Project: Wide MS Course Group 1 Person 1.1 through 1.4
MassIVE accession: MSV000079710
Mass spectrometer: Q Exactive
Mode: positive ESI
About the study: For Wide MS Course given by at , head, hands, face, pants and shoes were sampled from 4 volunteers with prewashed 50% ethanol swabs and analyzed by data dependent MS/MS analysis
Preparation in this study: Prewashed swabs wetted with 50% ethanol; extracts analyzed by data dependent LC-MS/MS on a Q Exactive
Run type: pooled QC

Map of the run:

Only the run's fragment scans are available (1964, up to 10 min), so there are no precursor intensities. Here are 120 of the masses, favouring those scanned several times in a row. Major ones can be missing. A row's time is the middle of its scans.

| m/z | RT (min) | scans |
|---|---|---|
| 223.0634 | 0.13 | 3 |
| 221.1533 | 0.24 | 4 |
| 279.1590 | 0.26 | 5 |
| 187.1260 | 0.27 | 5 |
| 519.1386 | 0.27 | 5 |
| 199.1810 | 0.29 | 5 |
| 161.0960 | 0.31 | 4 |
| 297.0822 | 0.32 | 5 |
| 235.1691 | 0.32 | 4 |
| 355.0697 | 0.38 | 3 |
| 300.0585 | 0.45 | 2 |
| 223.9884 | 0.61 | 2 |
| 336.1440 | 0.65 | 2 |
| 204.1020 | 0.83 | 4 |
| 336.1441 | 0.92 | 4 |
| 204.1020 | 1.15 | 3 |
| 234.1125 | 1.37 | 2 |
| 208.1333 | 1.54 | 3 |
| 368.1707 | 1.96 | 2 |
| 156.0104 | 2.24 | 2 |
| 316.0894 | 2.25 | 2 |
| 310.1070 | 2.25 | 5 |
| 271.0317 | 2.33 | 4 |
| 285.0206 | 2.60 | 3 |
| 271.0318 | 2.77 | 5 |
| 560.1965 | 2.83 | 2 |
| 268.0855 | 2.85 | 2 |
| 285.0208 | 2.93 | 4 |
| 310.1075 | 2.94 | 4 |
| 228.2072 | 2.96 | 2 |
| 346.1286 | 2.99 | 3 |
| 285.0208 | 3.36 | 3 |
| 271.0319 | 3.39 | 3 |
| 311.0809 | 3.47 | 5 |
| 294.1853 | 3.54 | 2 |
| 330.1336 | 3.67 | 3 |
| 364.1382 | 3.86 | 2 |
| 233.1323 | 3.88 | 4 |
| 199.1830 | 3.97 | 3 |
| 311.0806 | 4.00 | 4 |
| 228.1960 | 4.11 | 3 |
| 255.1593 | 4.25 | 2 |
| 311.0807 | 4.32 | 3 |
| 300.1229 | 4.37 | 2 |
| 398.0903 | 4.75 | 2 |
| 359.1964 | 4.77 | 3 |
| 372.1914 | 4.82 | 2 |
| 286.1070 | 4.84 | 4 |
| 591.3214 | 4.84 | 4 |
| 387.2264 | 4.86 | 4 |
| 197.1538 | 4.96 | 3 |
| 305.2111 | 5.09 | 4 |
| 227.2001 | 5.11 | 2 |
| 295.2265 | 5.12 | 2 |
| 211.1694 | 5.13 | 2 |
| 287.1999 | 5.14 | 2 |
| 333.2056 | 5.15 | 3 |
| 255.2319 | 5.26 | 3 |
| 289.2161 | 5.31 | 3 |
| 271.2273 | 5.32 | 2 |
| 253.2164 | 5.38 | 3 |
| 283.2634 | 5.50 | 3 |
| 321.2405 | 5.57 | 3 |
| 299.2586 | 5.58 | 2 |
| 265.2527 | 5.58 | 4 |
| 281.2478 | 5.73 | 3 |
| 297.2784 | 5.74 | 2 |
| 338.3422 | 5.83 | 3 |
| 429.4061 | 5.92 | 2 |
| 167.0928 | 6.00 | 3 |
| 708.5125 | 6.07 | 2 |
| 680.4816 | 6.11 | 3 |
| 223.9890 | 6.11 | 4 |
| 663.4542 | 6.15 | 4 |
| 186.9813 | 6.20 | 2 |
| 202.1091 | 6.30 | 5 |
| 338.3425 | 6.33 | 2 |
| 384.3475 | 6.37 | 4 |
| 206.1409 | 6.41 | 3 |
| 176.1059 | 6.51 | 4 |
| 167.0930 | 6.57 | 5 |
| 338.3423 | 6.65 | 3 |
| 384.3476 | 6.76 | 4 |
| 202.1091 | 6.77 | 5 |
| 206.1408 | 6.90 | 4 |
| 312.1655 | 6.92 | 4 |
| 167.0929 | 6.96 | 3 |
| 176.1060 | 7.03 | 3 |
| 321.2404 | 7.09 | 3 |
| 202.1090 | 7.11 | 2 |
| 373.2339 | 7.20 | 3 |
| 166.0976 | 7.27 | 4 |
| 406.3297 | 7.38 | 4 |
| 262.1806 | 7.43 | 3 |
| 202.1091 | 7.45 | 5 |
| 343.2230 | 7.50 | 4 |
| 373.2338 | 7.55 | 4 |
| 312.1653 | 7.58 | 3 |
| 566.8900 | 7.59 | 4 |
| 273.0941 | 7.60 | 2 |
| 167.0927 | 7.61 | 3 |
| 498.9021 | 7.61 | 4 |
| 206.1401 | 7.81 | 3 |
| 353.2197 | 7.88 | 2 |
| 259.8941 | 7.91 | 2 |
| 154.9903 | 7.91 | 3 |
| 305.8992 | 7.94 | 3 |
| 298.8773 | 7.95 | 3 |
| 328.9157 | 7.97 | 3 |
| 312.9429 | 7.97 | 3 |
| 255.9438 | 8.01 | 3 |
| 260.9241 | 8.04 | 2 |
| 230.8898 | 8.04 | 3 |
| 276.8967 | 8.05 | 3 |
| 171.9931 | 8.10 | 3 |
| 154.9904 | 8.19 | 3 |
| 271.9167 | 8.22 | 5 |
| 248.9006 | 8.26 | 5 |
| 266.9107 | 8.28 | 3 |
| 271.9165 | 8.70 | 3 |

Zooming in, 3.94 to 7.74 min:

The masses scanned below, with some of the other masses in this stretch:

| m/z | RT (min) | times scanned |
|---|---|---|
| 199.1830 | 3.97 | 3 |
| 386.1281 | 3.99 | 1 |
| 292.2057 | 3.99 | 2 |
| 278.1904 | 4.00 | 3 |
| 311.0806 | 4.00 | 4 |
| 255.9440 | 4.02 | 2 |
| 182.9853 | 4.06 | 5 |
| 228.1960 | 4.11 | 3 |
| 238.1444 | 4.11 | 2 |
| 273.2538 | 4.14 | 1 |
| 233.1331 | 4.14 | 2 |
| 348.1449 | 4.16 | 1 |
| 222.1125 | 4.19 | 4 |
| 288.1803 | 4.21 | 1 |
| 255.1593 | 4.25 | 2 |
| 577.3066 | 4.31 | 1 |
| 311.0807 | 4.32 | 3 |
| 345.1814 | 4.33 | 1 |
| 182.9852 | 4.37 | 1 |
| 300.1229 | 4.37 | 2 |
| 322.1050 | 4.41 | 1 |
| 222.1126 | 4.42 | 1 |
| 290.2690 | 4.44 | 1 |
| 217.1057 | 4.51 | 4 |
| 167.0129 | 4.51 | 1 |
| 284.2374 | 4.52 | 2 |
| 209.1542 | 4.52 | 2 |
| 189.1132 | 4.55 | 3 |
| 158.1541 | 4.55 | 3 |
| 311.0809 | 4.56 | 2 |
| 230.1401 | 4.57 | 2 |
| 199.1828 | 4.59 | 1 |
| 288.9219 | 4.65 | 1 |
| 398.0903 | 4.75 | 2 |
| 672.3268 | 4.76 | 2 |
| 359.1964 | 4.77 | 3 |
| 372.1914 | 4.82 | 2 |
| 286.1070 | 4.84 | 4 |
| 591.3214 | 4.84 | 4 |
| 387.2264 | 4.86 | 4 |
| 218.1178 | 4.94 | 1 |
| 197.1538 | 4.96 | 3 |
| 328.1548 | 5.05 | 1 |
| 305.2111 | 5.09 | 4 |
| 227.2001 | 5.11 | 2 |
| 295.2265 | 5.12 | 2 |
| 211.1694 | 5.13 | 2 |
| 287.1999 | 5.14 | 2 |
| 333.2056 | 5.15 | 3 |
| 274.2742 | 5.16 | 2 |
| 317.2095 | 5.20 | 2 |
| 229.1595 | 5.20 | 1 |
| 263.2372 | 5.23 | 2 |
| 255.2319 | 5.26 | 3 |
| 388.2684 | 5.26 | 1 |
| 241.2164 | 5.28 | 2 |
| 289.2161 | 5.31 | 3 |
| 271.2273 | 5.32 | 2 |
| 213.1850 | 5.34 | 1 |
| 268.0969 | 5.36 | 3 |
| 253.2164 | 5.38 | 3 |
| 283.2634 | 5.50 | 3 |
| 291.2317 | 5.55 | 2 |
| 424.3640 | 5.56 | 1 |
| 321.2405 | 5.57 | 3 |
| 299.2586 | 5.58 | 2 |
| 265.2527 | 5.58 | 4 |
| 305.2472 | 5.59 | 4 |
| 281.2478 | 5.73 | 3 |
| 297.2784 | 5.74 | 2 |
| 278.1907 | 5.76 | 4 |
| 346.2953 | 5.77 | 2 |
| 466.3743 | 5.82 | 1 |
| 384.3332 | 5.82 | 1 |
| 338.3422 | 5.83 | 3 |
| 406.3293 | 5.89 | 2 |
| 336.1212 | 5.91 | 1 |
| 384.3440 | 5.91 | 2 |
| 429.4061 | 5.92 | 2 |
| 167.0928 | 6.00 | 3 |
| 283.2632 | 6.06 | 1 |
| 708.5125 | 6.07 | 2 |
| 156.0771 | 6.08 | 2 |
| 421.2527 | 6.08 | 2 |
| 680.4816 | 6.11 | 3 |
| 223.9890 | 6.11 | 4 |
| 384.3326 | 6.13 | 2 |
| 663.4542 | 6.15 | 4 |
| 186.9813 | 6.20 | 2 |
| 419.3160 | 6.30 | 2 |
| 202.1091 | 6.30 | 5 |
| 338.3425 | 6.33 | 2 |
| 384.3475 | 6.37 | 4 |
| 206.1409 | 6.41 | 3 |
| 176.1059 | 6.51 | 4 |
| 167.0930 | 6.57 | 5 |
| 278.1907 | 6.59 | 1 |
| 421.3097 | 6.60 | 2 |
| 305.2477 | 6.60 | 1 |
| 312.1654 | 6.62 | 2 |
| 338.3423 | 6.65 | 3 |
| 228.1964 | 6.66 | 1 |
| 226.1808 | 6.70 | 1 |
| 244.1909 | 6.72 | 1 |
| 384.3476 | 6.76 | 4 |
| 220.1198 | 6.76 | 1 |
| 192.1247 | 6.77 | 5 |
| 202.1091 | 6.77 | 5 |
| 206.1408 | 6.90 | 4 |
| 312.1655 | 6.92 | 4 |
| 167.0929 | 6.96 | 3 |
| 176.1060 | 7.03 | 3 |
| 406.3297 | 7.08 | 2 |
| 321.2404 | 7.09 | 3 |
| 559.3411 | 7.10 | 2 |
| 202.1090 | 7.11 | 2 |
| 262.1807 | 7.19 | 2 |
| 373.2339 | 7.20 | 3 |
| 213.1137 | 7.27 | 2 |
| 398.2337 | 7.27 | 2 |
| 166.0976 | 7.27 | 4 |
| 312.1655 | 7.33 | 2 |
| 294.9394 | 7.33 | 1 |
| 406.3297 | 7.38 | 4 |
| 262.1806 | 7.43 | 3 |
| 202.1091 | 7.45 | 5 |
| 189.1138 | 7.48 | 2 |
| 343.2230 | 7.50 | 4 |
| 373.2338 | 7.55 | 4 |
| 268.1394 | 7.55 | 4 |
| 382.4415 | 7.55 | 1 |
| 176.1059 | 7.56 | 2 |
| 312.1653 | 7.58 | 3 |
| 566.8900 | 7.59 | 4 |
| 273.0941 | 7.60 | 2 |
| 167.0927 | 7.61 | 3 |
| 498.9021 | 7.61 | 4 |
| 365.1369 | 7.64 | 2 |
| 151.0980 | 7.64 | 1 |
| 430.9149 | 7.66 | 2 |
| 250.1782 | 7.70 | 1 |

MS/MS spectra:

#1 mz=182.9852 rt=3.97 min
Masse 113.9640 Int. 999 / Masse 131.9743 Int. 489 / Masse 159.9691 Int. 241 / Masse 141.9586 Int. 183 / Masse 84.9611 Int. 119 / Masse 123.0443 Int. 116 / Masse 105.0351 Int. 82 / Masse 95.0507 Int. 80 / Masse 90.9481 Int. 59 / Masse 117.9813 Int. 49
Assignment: Likely inorganic or metal-containing ion. (p = 0.80)

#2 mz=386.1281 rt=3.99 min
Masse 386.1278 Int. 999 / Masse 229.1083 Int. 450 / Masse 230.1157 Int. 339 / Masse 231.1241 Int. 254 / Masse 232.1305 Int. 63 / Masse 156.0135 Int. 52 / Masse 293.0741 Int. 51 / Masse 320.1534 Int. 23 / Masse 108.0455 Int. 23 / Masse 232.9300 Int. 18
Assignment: C18H20N5O3S+; most likely C18H19N5O3S as [M+H]+. No structure assigned. (p = 0.99).
Ranked candidates for C18H19N5O3S [M+H]+: 0.11 Nc1ccc(S(=O)(=O)Nc2nc3ccccc3nc2N2CCOCC2)cc1; 0.89 none of these
Annotated peaks: 108.0455 = C6H6NO+; 229.1083 = C12H13N4O+; 231.1241 = C12H15N4O+; 293.0741 = C17H13N2OS+; 386.1278 = C18H20N5O3S+ precursor

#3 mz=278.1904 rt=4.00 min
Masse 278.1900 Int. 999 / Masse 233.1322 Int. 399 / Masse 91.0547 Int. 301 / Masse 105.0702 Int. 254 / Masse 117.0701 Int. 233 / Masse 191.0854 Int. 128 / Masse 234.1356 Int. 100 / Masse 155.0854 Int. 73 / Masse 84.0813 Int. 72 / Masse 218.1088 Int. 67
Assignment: Ion formula C20H24N+; adduct and structure open. (p = 1.00).
Annotated peaks: 84.0813 = C5H10N+; 91.0547 = C7H7+; 105.0702 = C8H9+; 117.0701 = C9H9+; 155.0854 = C12H11+; 191.0854 = C15H11+; 218.1088 = C17H14+•; 233.1322 = C18H17+; 278.1900 = C20H24N+ precursor

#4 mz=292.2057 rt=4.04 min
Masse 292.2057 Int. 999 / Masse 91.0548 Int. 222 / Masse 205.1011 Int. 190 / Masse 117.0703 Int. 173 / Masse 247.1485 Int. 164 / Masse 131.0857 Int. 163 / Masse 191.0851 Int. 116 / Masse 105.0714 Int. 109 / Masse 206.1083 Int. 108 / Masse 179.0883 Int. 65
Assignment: C21H26N+; most likely C21H25N as [M+H]+. No structure assigned. (p = 0.99).
Annotated peaks: 91.0548 = C7H7+; 117.0703 = C9H9+; 131.0857 = C10H11+; 191.0851 = C15H11+; 205.1011 = C16H13+; 247.1485 = C19H19+; 292.2057 = C21H26N+ precursor

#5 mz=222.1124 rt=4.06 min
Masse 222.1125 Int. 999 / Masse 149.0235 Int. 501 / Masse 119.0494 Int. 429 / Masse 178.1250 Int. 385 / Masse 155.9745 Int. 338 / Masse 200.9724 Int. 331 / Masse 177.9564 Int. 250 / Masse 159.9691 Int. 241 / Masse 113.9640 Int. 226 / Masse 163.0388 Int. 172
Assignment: Ion formula probably C12H16NO3+.

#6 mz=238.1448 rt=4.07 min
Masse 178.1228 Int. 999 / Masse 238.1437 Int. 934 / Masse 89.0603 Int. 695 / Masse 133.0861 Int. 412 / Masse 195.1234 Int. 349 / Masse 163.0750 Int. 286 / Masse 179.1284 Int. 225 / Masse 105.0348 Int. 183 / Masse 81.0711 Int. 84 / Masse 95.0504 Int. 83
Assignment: Ion formula probably C13H20NO3+. (p = 0.58).
Annotated peaks: 163.0750 = C10H11O2+; 178.1228 = C11H16NO+; 238.1437 = C13H20NO3+ precursor

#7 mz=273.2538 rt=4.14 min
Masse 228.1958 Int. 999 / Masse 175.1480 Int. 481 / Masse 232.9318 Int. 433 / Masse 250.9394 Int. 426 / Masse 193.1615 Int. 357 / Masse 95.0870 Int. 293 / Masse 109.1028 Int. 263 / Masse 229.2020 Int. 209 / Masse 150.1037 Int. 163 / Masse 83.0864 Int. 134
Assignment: Neutral losses: C2H7N to 228.1958. Formula: undetermined. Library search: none.

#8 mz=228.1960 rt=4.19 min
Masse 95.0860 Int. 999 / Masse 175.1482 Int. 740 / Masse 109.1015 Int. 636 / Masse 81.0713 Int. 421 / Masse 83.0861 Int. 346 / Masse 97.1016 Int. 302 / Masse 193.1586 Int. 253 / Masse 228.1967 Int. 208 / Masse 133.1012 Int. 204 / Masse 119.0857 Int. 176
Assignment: Ion formula C13H26NO2+; adduct and structure open. (p = 1.00). Likely class: Fatty Acyls.
Annotated peaks: 83.0861 = C6H11+; 95.0860 = C7H11+; 97.1016 = C7H13+; 109.1015 = C8H13+; 119.0857 = C9H11+; 133.1012 = C10H13+; 175.1482 = C13H19+; 193.1586 = C13H21O+; 228.1967 = C13H26NO2+ precursor

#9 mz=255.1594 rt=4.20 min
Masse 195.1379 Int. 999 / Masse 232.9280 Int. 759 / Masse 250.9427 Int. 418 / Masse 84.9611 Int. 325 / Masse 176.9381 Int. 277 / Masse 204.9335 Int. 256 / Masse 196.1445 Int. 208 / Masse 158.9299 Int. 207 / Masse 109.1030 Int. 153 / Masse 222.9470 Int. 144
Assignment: Ion formula C14H23O4+; adduct and structure open. A better scan would help confirm this. Some main peaks are unassigned, so the spectrum may be mixed.

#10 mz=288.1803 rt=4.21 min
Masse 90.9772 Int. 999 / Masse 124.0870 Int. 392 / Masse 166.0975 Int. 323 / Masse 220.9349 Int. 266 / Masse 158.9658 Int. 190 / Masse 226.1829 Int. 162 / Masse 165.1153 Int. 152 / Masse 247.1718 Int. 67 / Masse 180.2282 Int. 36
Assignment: Low-mass fragments fit 166.0975 C8H12N3O+, 124.0870 C6H10N3+. Formula: undetermined. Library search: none.

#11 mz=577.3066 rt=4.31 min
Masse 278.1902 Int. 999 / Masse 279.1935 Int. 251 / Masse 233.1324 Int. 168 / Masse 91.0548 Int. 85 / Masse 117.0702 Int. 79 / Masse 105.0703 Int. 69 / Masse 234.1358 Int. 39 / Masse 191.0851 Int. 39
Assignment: Low-mass fragments fit 117.0702 C9H9+, 105.0703 C8H9+, 91.0548 C7H7+. Formula: undetermined. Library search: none.

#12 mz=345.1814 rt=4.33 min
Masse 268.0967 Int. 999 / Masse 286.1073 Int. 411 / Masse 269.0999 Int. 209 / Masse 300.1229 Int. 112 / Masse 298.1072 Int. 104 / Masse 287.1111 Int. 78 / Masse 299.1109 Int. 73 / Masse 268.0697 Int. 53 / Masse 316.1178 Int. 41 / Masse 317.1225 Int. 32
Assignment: Formula candidates: C19H25N2O4+, score 0.28. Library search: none.

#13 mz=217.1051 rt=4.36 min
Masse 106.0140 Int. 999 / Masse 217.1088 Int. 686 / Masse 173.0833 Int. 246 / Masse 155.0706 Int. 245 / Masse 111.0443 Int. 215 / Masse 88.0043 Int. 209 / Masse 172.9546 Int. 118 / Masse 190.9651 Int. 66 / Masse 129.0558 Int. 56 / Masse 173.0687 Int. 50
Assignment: Formula: undetermined. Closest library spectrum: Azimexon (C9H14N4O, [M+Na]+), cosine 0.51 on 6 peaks; too weak to name it.

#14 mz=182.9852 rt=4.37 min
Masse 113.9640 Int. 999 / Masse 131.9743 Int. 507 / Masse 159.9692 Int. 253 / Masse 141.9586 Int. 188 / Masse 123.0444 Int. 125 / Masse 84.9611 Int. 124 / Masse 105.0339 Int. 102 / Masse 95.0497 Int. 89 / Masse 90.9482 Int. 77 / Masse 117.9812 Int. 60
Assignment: Likely inorganic or metal-containing ion. (p = 0.80)

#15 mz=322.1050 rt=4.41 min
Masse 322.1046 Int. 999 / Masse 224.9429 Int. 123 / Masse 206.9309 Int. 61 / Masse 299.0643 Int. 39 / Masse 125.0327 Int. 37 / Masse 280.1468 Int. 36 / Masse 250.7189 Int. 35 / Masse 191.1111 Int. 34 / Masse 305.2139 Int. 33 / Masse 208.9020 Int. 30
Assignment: Ion formula C17H17NNaO4+; adduct and structure open. This ion alone may not settle the call.

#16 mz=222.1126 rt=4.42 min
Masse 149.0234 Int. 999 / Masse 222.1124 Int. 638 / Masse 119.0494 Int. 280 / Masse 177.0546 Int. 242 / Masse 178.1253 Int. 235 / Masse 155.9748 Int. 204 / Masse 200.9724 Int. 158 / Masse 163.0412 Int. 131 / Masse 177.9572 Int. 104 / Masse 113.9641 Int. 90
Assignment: Ion formula probably C12H16NO3+. A better scan would help confirm this. (p = 0.88).
Annotated peaks: 119.0494 = C8H7O+; 149.0234 = C8H5O3+; 177.0546 = C10H9O3+; 222.1124 = C12H16NO3+ precursor

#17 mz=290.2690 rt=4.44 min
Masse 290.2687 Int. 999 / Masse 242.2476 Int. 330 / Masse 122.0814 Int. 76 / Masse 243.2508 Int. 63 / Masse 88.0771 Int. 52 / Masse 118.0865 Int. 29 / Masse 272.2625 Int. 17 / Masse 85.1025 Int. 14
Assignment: C16H36NO3+; most likely C16H35NO3 as [M+H]+. No structure assigned. (p = 0.81).
Ranked candidates for C16H35NO3 [M+H]+: 0.46 N,N-bis(2-hydroxyethyl)dodecan-1-amine oxide, CCCCCCCCCCCC[N+]([O-])(CCO)CCO; 0.54 none of these
Annotated peaks: 118.0865 = C5H12NO2+; 122.0814 = C4H12NO3+; 242.2476 = C15H32NO+; 290.2687 = C16H36NO3+ precursor

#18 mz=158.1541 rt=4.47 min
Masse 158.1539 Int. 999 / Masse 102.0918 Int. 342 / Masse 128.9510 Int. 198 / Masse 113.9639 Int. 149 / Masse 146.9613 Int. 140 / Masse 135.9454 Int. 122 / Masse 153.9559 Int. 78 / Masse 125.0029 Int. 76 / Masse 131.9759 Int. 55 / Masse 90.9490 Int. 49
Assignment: Ion formula probably C9H20NO+.

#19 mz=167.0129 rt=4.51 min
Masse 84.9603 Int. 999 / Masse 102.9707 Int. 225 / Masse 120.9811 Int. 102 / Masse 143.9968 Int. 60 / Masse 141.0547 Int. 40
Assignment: Likely inorganic or metal-containing ion. (p = 0.80)

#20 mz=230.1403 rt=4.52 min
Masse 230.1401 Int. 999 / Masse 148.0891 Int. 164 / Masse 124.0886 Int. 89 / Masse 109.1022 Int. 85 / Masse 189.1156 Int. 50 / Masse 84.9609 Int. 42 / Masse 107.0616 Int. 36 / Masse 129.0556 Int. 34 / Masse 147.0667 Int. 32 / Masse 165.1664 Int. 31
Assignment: Ion formula C12H16N5+; adduct and structure open. A better scan would help confirm this.

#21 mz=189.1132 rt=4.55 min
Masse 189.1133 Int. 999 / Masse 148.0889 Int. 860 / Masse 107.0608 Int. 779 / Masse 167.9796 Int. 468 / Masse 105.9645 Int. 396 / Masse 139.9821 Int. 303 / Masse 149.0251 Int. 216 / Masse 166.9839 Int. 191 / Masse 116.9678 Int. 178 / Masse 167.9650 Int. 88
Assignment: Ion formula probably C10H13N4+. The call may need more than this one scan. Some main peaks are unassigned, so the spectrum may be mixed.

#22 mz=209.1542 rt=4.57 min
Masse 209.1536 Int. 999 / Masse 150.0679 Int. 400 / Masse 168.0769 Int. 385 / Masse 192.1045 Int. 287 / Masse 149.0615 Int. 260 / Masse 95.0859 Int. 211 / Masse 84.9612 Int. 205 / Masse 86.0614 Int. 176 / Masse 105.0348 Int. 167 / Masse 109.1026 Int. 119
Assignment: Ion formula probably C13H21O2+. A better scan would help confirm this.

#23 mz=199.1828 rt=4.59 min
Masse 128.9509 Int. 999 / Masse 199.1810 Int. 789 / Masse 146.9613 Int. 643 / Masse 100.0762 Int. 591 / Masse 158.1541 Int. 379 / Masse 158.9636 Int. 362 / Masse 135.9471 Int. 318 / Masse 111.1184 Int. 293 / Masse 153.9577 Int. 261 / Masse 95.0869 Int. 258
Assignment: Low-mass fragments fit 100.0762 C5H10NO+. Formula: undetermined. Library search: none.

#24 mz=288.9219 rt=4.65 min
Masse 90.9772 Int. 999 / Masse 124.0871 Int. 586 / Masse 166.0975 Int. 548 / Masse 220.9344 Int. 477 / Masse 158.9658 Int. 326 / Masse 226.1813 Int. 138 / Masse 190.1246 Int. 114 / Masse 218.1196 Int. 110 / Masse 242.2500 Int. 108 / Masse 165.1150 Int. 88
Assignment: Likely inorganic or metal-containing ion. (p = 0.80)

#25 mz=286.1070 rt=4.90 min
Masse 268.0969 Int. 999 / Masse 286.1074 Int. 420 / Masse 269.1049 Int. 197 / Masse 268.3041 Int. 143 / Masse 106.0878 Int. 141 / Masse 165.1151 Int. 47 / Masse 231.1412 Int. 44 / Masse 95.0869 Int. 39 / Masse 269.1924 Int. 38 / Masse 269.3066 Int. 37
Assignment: Ion formula probably C16H16NO4+. (p = 0.53).
Ranked candidates for C16H15NO4 [M+H]+: 0.35 Coumarin 343, O=C(O)c1cc2cc3c4c(c2oc1=O)CCCN4CCC3; 0.65 none of these
Annotated peaks: 268.0969 = C16H14NO3+; 269.1049 = C16H15NO3+•; 286.1074 = C16H16NO4+ precursor

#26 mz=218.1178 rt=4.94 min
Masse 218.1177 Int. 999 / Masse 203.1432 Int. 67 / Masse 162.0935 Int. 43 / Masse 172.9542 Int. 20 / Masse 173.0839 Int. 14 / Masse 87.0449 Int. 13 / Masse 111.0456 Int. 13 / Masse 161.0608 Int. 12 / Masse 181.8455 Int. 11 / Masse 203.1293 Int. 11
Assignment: Ion formula probably C13H16NO2+.

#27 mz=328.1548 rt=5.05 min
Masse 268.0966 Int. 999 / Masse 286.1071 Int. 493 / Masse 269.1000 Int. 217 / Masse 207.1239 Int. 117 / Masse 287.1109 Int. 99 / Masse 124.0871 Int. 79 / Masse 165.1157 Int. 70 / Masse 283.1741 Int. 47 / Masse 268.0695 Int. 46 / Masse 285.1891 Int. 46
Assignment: Formula candidates: C19H22NO4+, score 0.78. If C19H22NO4+: fragments: 286.1071 C16H16NO4+, 268.0966 C16H14NO3+. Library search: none.

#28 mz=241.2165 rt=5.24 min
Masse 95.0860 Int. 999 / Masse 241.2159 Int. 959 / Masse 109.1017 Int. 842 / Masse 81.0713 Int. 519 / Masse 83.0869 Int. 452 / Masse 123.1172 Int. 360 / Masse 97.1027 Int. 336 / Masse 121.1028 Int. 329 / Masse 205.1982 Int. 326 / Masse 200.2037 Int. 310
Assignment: Ion formula probably C15H29O2+. This ion alone may not settle the call.

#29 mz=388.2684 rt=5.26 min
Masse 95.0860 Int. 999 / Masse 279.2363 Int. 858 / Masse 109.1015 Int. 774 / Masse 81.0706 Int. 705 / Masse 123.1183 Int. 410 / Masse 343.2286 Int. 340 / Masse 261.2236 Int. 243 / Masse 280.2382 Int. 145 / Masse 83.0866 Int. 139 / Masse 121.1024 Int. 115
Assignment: Low-mass fragments fit 109.1015 C8H13+, 95.0860 C7H11+, 81.0706 C6H9+. Formula: undetermined. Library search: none.

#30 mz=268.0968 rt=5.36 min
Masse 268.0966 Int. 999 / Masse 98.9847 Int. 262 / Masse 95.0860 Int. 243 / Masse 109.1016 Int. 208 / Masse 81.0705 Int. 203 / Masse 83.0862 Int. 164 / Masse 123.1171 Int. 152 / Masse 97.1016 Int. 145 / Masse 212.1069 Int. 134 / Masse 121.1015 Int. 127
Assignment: Ion formula probably C16H14NO3+. The call may need more than this one scan.

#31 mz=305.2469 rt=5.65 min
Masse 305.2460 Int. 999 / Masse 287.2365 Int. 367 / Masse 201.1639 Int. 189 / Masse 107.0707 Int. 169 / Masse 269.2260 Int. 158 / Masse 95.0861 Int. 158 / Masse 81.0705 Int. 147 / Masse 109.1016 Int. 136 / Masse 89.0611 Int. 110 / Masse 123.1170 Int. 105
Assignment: Neutral losses: H2O to 287.2365, 2 H2O to 269.2260. Low-mass fragments fit 123.1170 C9H15+, 109.1016 C8H13+, 95.0861 C7H11+, 81.0705 C6H9+. Formula: undetermined. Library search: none.

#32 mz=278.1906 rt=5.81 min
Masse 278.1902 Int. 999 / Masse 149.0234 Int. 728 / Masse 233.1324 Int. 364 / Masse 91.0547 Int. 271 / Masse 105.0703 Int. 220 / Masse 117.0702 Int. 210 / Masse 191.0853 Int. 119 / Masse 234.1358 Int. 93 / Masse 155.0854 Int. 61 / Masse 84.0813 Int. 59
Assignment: Ion formula C20H24N+; adduct and structure open. (p = 1.00).
Annotated peaks: 84.0813 = C5H10N+; 91.0547 = C7H7+; 105.0703 = C8H9+; 117.0702 = C9H9+; 155.0854 = C12H11+; 191.0853 = C15H11+; 233.1324 = C18H17+; 278.1902 = C20H24N+ precursor

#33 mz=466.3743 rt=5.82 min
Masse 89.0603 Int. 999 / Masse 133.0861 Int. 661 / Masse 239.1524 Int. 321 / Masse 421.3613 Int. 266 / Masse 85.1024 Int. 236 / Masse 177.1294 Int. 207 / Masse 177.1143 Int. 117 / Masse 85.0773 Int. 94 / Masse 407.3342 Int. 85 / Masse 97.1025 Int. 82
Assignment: Low-mass fragments fit 133.0861 C6H13O3+, 89.0603 C4H9O2+. Formula candidates: C24H52NO7+, score 0.47. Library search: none.

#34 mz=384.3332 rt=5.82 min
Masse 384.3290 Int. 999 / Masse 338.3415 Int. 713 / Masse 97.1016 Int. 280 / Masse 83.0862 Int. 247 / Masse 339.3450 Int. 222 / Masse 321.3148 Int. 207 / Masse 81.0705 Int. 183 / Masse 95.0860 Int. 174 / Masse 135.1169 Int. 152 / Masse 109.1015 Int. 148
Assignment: Low-mass fragments fit 135.1169 C10H15+, 109.1015 C8H13+, 97.1016 C7H13+, 95.0860 C7H11+, 83.0862 C6H11+, 81.0705 C6H9+. Formula: undetermined. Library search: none.

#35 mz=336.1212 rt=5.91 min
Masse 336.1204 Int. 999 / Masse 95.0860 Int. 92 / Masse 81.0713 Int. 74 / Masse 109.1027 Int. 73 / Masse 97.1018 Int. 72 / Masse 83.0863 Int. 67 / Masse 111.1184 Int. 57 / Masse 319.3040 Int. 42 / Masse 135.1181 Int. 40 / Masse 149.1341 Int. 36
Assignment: Ion formula C18H19NNaO4+; adduct and structure open. This ion alone may not settle the call.

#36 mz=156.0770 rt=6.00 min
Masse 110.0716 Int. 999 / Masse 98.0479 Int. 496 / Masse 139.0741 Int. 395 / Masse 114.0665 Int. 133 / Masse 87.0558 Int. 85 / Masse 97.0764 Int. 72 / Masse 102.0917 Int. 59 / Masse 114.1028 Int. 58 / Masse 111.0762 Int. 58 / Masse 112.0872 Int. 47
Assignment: Likely histidine, NC(Cc1c[nH]cn1)C(=O)O (C6H9N3O2, [M+H]+). (p = 0.75).
Ranked candidates for C6H9N3O2 [M+H]+: 0.75 histidine, NC(Cc1c[nH]cn1)C(=O)O; 0.25 none of these
Annotated peaks: 87.0558 = C3H7N2O+; 97.0764 = C5H9N2+; 110.0716 = C5H8N3+ histidine immonium; 112.0872 = C5H10N3+; 114.0665 = C4H8N3O+; 139.0741 = C6H9N3O+•

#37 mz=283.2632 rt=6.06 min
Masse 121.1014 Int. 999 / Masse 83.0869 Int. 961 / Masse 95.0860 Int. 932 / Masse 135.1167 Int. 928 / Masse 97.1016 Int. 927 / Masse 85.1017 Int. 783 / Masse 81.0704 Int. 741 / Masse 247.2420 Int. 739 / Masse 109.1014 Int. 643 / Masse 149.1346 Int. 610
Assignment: Ion formula C18H35O2+; adduct and structure open.

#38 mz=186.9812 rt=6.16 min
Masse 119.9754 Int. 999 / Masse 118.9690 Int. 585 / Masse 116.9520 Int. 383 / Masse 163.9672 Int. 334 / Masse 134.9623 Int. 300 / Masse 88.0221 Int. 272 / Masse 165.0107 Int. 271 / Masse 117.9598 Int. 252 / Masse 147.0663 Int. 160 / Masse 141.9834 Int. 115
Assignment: Likely inorganic or metal-containing ion. (p = 0.80)

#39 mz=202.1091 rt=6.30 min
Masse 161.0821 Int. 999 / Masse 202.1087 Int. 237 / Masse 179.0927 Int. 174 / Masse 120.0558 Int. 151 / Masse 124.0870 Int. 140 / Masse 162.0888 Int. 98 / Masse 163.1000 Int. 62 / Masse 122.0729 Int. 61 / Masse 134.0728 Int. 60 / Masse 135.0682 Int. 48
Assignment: Ion formula C10H12N5+; adduct and structure open. A better scan would help confirm this. (p = 0.94).
Annotated peaks: 120.0558 = C6H6N3+; 124.0870 = C6H10N3+; 161.0821 = C8H9N4+; 202.1087 = C10H12N5+ precursor

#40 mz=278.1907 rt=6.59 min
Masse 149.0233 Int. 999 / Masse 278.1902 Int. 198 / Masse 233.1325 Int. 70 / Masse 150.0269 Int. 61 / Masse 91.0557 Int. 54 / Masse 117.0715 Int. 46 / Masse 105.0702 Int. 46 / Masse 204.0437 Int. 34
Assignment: Ion formula C20H24N+; adduct and structure open. Some main peaks are unassigned, so the spectrum may be mixed.

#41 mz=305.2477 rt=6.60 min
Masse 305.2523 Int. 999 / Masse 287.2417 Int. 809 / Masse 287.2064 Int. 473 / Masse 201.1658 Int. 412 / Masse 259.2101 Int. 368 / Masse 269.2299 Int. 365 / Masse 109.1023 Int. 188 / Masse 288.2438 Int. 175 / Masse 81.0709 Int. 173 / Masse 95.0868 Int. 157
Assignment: Formula: undetermined. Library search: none.

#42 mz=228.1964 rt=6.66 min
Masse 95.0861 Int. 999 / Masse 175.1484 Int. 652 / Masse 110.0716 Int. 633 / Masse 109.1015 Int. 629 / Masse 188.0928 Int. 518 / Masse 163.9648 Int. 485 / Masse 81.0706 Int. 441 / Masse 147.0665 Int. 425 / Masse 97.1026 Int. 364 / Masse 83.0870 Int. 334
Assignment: Ion formula C13H26NO2+; adduct and structure open.

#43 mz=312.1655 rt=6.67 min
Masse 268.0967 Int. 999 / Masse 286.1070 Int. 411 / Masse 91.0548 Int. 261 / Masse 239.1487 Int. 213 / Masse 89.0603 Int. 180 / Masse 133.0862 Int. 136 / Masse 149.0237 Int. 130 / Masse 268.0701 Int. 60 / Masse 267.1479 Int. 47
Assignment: Low-mass fragments fit 133.0862 C6H13O3+, 91.0548 C7H7+, 89.0603 C4H9O2+. Formula: undetermined. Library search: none.

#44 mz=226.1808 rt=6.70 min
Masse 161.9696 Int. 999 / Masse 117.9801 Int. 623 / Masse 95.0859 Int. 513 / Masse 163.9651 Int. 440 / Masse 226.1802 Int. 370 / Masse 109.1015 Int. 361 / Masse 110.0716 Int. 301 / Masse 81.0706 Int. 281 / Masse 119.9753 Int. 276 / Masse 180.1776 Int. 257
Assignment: Ion formula probably C13H24NO2+. This ion alone may not settle the call. Some main peaks are unassigned, so the spectrum may be mixed.

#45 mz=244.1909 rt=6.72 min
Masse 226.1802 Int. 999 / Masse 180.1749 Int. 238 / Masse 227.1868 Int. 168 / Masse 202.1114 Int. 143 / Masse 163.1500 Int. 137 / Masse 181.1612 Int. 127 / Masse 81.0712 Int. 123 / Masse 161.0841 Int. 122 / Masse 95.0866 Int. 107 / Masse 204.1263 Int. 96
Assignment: C13H26NO3+; most likely C13H25NO3 as [M+H]+. No structure assigned. (p = 0.85).
Ranked candidates for C13H25NO3 [M+H]+: 0.13 13-amino-13-oxotridecanoic acid, NC(=O)CCCCCCCCCCCC(=O)O (in silico); 0.03 12-formamidododecanoic acid, O=CNCCCCCCCCCCCC(=O)O; 0.84 none of these
Annotated peaks: 95.0866 = C7H11+; 180.1749 = C12H22N+; 226.1802 = C13H24NO2+

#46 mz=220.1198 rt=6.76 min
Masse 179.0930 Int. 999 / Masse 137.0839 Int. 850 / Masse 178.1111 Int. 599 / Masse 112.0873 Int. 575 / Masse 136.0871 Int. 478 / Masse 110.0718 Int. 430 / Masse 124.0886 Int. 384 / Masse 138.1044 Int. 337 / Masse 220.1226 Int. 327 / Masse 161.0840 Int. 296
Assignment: Ion formula probably C10H14N5O+. (p = 0.69).
Annotated peaks: 110.0718 = C5H8N3+; 112.0873 = C5H10N3+; 136.0871 = C7H10N3+; 137.0839 = C8H11NO+•; 179.0930 = C8H11N4O+

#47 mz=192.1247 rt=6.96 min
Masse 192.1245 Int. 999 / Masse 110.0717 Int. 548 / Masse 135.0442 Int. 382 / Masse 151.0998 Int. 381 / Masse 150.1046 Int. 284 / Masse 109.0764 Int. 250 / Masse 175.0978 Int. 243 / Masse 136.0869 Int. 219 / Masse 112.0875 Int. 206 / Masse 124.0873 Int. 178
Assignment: Ion formula C9H14N5+; adduct and structure open.

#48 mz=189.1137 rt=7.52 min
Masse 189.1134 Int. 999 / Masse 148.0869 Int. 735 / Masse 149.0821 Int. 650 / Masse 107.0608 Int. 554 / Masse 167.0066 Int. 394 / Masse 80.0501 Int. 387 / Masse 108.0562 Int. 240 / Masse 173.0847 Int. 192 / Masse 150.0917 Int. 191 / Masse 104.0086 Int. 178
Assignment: Ion formula probably C10H13N4+. (p = 0.88).
Annotated peaks: 80.0501 = C5H6N+; 107.0608 = C6H7N2+; 108.0562 = C5H6N3+; 148.0869 = C8H10N3+; 149.0821 = C7H9N4+; 189.1134 = C10H13N4+ precursor

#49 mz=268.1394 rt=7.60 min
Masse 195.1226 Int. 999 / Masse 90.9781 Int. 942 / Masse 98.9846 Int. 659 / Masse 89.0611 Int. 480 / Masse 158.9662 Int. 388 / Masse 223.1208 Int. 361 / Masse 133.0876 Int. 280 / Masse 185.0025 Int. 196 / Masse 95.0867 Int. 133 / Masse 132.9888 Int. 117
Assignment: Ion formula probably C10H22NO7+. The call may need more than this one scan. Some main peaks are unassigned, so the spectrum may be mixed.

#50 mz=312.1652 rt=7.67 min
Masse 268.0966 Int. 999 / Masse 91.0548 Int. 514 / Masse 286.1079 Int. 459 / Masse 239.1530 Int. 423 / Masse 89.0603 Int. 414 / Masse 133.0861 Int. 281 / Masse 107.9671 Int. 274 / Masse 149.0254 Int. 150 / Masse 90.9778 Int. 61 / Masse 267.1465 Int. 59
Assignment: Low-mass fragments fit 133.0861 C6H13O3+, 91.0548 C7H7+, 89.0603 C4H9O2+. Formula: undetermined. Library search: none.

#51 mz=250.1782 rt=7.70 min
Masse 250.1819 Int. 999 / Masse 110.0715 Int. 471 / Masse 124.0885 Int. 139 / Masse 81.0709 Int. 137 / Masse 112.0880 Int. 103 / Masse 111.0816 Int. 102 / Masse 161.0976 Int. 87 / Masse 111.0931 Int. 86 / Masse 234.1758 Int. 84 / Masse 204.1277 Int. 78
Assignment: Formula: undetermined. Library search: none.

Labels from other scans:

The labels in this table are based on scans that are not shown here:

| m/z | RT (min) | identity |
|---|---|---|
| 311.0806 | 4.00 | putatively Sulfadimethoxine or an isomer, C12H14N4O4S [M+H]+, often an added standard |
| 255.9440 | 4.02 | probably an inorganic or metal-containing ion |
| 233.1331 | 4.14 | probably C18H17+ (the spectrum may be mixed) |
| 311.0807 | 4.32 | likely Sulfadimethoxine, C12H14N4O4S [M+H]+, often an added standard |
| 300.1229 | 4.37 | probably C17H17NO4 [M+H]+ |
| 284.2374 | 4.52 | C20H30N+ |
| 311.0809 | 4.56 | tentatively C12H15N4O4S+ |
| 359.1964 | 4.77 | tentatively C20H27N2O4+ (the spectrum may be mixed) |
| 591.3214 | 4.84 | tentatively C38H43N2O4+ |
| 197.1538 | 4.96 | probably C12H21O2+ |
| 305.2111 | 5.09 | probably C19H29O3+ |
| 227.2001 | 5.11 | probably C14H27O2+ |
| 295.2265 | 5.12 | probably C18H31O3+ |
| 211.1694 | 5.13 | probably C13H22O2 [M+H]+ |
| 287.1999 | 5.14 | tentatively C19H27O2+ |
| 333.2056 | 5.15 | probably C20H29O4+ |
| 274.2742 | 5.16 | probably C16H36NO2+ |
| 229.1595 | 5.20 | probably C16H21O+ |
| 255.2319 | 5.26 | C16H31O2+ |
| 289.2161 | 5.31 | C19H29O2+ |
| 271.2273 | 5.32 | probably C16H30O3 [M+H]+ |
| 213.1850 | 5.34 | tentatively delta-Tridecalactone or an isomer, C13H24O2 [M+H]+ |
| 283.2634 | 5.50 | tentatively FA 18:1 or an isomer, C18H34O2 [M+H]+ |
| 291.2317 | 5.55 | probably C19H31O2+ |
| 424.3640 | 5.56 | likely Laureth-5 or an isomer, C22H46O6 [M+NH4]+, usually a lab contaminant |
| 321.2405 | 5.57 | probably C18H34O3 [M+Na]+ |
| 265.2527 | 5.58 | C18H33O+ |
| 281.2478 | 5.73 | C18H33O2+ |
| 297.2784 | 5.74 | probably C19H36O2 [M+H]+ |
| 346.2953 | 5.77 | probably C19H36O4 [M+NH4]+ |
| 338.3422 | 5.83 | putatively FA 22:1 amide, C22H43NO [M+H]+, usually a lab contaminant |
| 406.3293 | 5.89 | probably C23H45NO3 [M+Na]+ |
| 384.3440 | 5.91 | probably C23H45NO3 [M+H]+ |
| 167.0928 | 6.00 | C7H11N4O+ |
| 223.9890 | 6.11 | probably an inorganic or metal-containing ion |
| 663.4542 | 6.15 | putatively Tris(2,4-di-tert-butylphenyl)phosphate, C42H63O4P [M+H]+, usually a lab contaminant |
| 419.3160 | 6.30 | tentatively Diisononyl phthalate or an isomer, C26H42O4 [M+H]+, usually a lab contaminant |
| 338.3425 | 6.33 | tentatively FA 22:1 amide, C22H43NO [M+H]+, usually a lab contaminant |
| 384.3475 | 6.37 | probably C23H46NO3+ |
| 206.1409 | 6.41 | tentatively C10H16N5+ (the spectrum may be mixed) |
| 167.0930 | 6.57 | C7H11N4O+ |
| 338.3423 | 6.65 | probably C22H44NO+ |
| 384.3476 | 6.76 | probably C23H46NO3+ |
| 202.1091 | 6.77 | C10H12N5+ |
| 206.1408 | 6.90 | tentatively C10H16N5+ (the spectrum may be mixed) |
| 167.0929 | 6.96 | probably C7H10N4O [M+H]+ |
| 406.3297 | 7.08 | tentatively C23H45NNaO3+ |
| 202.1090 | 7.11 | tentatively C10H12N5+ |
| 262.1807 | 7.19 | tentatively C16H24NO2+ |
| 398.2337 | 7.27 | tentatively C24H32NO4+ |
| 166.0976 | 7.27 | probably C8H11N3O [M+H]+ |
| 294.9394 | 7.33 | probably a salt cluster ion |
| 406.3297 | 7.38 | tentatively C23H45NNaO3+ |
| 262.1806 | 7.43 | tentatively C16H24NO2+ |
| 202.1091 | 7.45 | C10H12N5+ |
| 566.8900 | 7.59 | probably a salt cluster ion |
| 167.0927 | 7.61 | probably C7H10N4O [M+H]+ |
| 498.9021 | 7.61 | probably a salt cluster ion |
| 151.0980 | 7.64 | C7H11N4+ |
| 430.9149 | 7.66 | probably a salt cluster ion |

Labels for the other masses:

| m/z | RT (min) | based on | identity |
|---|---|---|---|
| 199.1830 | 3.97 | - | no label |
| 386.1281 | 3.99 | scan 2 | probably C18H19N5O3S [M+H]+ |
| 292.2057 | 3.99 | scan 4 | probably C21H25N [M+H]+ |
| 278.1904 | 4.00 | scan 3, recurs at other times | C20H24N+ (perhaps background, or a peak's tail) |
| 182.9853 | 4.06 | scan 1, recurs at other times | probably an inorganic or metal-containing ion (perhaps background, or a peak's tail) |
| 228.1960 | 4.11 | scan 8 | C13H26NO2+ |
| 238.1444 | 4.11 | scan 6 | tentatively C13H20NO3+ |
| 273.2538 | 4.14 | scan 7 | no label |
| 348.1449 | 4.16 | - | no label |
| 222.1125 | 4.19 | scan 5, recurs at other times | tentatively C12H16NO3+ (perhaps background, or a peak's tail) |
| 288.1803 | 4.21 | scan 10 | no label |
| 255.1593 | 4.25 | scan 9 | probably C14H23O4+ (the spectrum may be mixed) |
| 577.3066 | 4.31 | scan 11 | no label |
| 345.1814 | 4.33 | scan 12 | no label |
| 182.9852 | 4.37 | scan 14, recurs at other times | probably an inorganic or metal-containing ion (perhaps background, or a peak's tail) |
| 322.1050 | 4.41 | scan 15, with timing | probably [M+Na]+ of the molecule that gives 300.1229 (C17H17NO4) |
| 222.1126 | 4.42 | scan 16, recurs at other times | tentatively C12H16NO3+ (perhaps background, or a peak's tail) |
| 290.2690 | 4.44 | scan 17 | probably C16H35NO3 [M+H]+ |
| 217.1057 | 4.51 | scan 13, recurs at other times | no label (perhaps background, or a peak's tail) |
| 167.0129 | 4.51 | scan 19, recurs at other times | probably an inorganic or metal-containing ion (perhaps background, or a peak's tail) |
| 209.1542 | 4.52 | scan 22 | tentatively C13H21O2+ |
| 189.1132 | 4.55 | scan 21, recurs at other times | tentatively C10H13N4+ (the spectrum may be mixed) (perhaps background, or a peak's tail) |
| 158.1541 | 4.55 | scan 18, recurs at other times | tentatively C9H20NO+ (perhaps background, or a peak's tail) |
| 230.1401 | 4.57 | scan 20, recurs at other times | probably C12H16N5+ (perhaps background, or a peak's tail) |
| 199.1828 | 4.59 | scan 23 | no label |
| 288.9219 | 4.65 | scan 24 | probably an inorganic or metal-containing ion |
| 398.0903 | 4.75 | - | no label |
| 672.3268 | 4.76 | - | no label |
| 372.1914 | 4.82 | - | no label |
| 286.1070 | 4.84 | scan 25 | tentatively C16H16NO4+ |
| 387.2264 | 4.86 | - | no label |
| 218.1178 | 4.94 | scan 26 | tentatively C13H16NO2+ |
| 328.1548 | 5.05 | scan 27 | no label |
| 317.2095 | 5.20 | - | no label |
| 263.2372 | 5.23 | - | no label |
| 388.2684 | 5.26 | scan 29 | no label |
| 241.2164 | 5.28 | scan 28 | tentatively C15H29O2+ |
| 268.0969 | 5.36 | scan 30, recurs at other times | tentatively C16H14NO3+ (perhaps background, or a peak's tail) |
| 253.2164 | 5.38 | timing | probably [M+H-H2O]+ of the molecule that gives 271.2273 (C16H30O3) |
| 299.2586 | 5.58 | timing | probably [M+H]+ of the molecule that gives 321.2405 (C18H34O3) |
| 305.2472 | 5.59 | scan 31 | no label |
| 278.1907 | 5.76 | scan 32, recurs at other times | C20H24N+ (perhaps background, or a peak's tail) |
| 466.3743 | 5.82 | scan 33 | no label |
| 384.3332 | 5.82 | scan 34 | no label |
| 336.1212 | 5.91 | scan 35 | probably C18H19NNaO4+ |
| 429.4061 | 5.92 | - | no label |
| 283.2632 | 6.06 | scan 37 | probably C18H35O2+ |
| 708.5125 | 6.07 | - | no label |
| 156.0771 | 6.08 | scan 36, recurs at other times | likely histidine, C6H9N3O2 [M+H]+ (perhaps background, or a peak's tail) |
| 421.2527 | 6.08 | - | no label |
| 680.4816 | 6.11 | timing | probably [M+NH4]+ of the molecule that gives 663.4542 (putatively Tris(2,4-di-tert-butylphenyl)phosphate), usually a lab contaminant |
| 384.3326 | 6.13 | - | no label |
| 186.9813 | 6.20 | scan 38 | probably an inorganic or metal-containing ion |
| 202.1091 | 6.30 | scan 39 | probably C10H12N5+ |
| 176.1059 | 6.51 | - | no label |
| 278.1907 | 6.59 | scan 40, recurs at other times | probably C20H24N+ (the spectrum may be mixed) (perhaps background, or a peak's tail) |
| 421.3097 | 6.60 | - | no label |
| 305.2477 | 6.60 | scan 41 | no label |
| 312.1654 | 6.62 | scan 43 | no label |
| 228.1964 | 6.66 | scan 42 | probably C13H26NO2+ |
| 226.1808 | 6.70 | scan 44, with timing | probably [M+H-H2O]+ of the molecule that gives 244.1909 (C13H25NO3) |
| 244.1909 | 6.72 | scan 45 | probably C13H25NO3 [M+H]+ |
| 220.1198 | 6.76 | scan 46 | tentatively C10H14N5O+ |
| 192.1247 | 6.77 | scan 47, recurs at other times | probably C9H14N5+ (perhaps background, or a peak's tail) |
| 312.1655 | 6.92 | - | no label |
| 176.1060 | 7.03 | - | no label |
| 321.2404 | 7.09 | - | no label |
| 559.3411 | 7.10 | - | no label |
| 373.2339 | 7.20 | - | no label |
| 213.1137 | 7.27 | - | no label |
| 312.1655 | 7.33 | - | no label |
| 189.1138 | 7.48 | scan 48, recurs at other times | tentatively C10H13N4+ (perhaps background, or a peak's tail) |
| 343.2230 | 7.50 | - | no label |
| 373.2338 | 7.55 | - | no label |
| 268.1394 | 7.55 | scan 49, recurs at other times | tentatively C10H22NO7+ (the spectrum may be mixed) (perhaps background, or a peak's tail) |
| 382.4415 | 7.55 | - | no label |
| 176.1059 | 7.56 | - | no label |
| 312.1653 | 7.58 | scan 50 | no label |
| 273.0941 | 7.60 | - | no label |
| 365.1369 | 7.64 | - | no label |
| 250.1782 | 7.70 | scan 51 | no label |

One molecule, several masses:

- At 4.37 min, 2 masses probably come from one molecule, C17H17NO4: 300.1229 [M+H]+ and 322.1050 [M+Na]+.
- At 5.32 min, 2 masses probably come from one molecule, C16H30O3: 271.2273 [M+H]+ and 253.2164 [M+H-H2O]+.
- At 5.57 min, 2 masses probably come from one molecule, C18H34O3: 321.2405 [M+Na]+ and 299.2586 [M+H]+.
- At 6.15 min, 2 masses probably come from one molecule, putatively Tris(2,4-di-tert-butylphenyl)phosphate (C42H63O4P), usually a lab contaminant: 663.4542 [M+H]+ and 680.4816 [M+NH4]+.
- At 6.72 min, 2 masses probably come from one molecule, C13H25NO3: 244.1909 [M+H]+ and 226.1808 [M+H-H2O]+.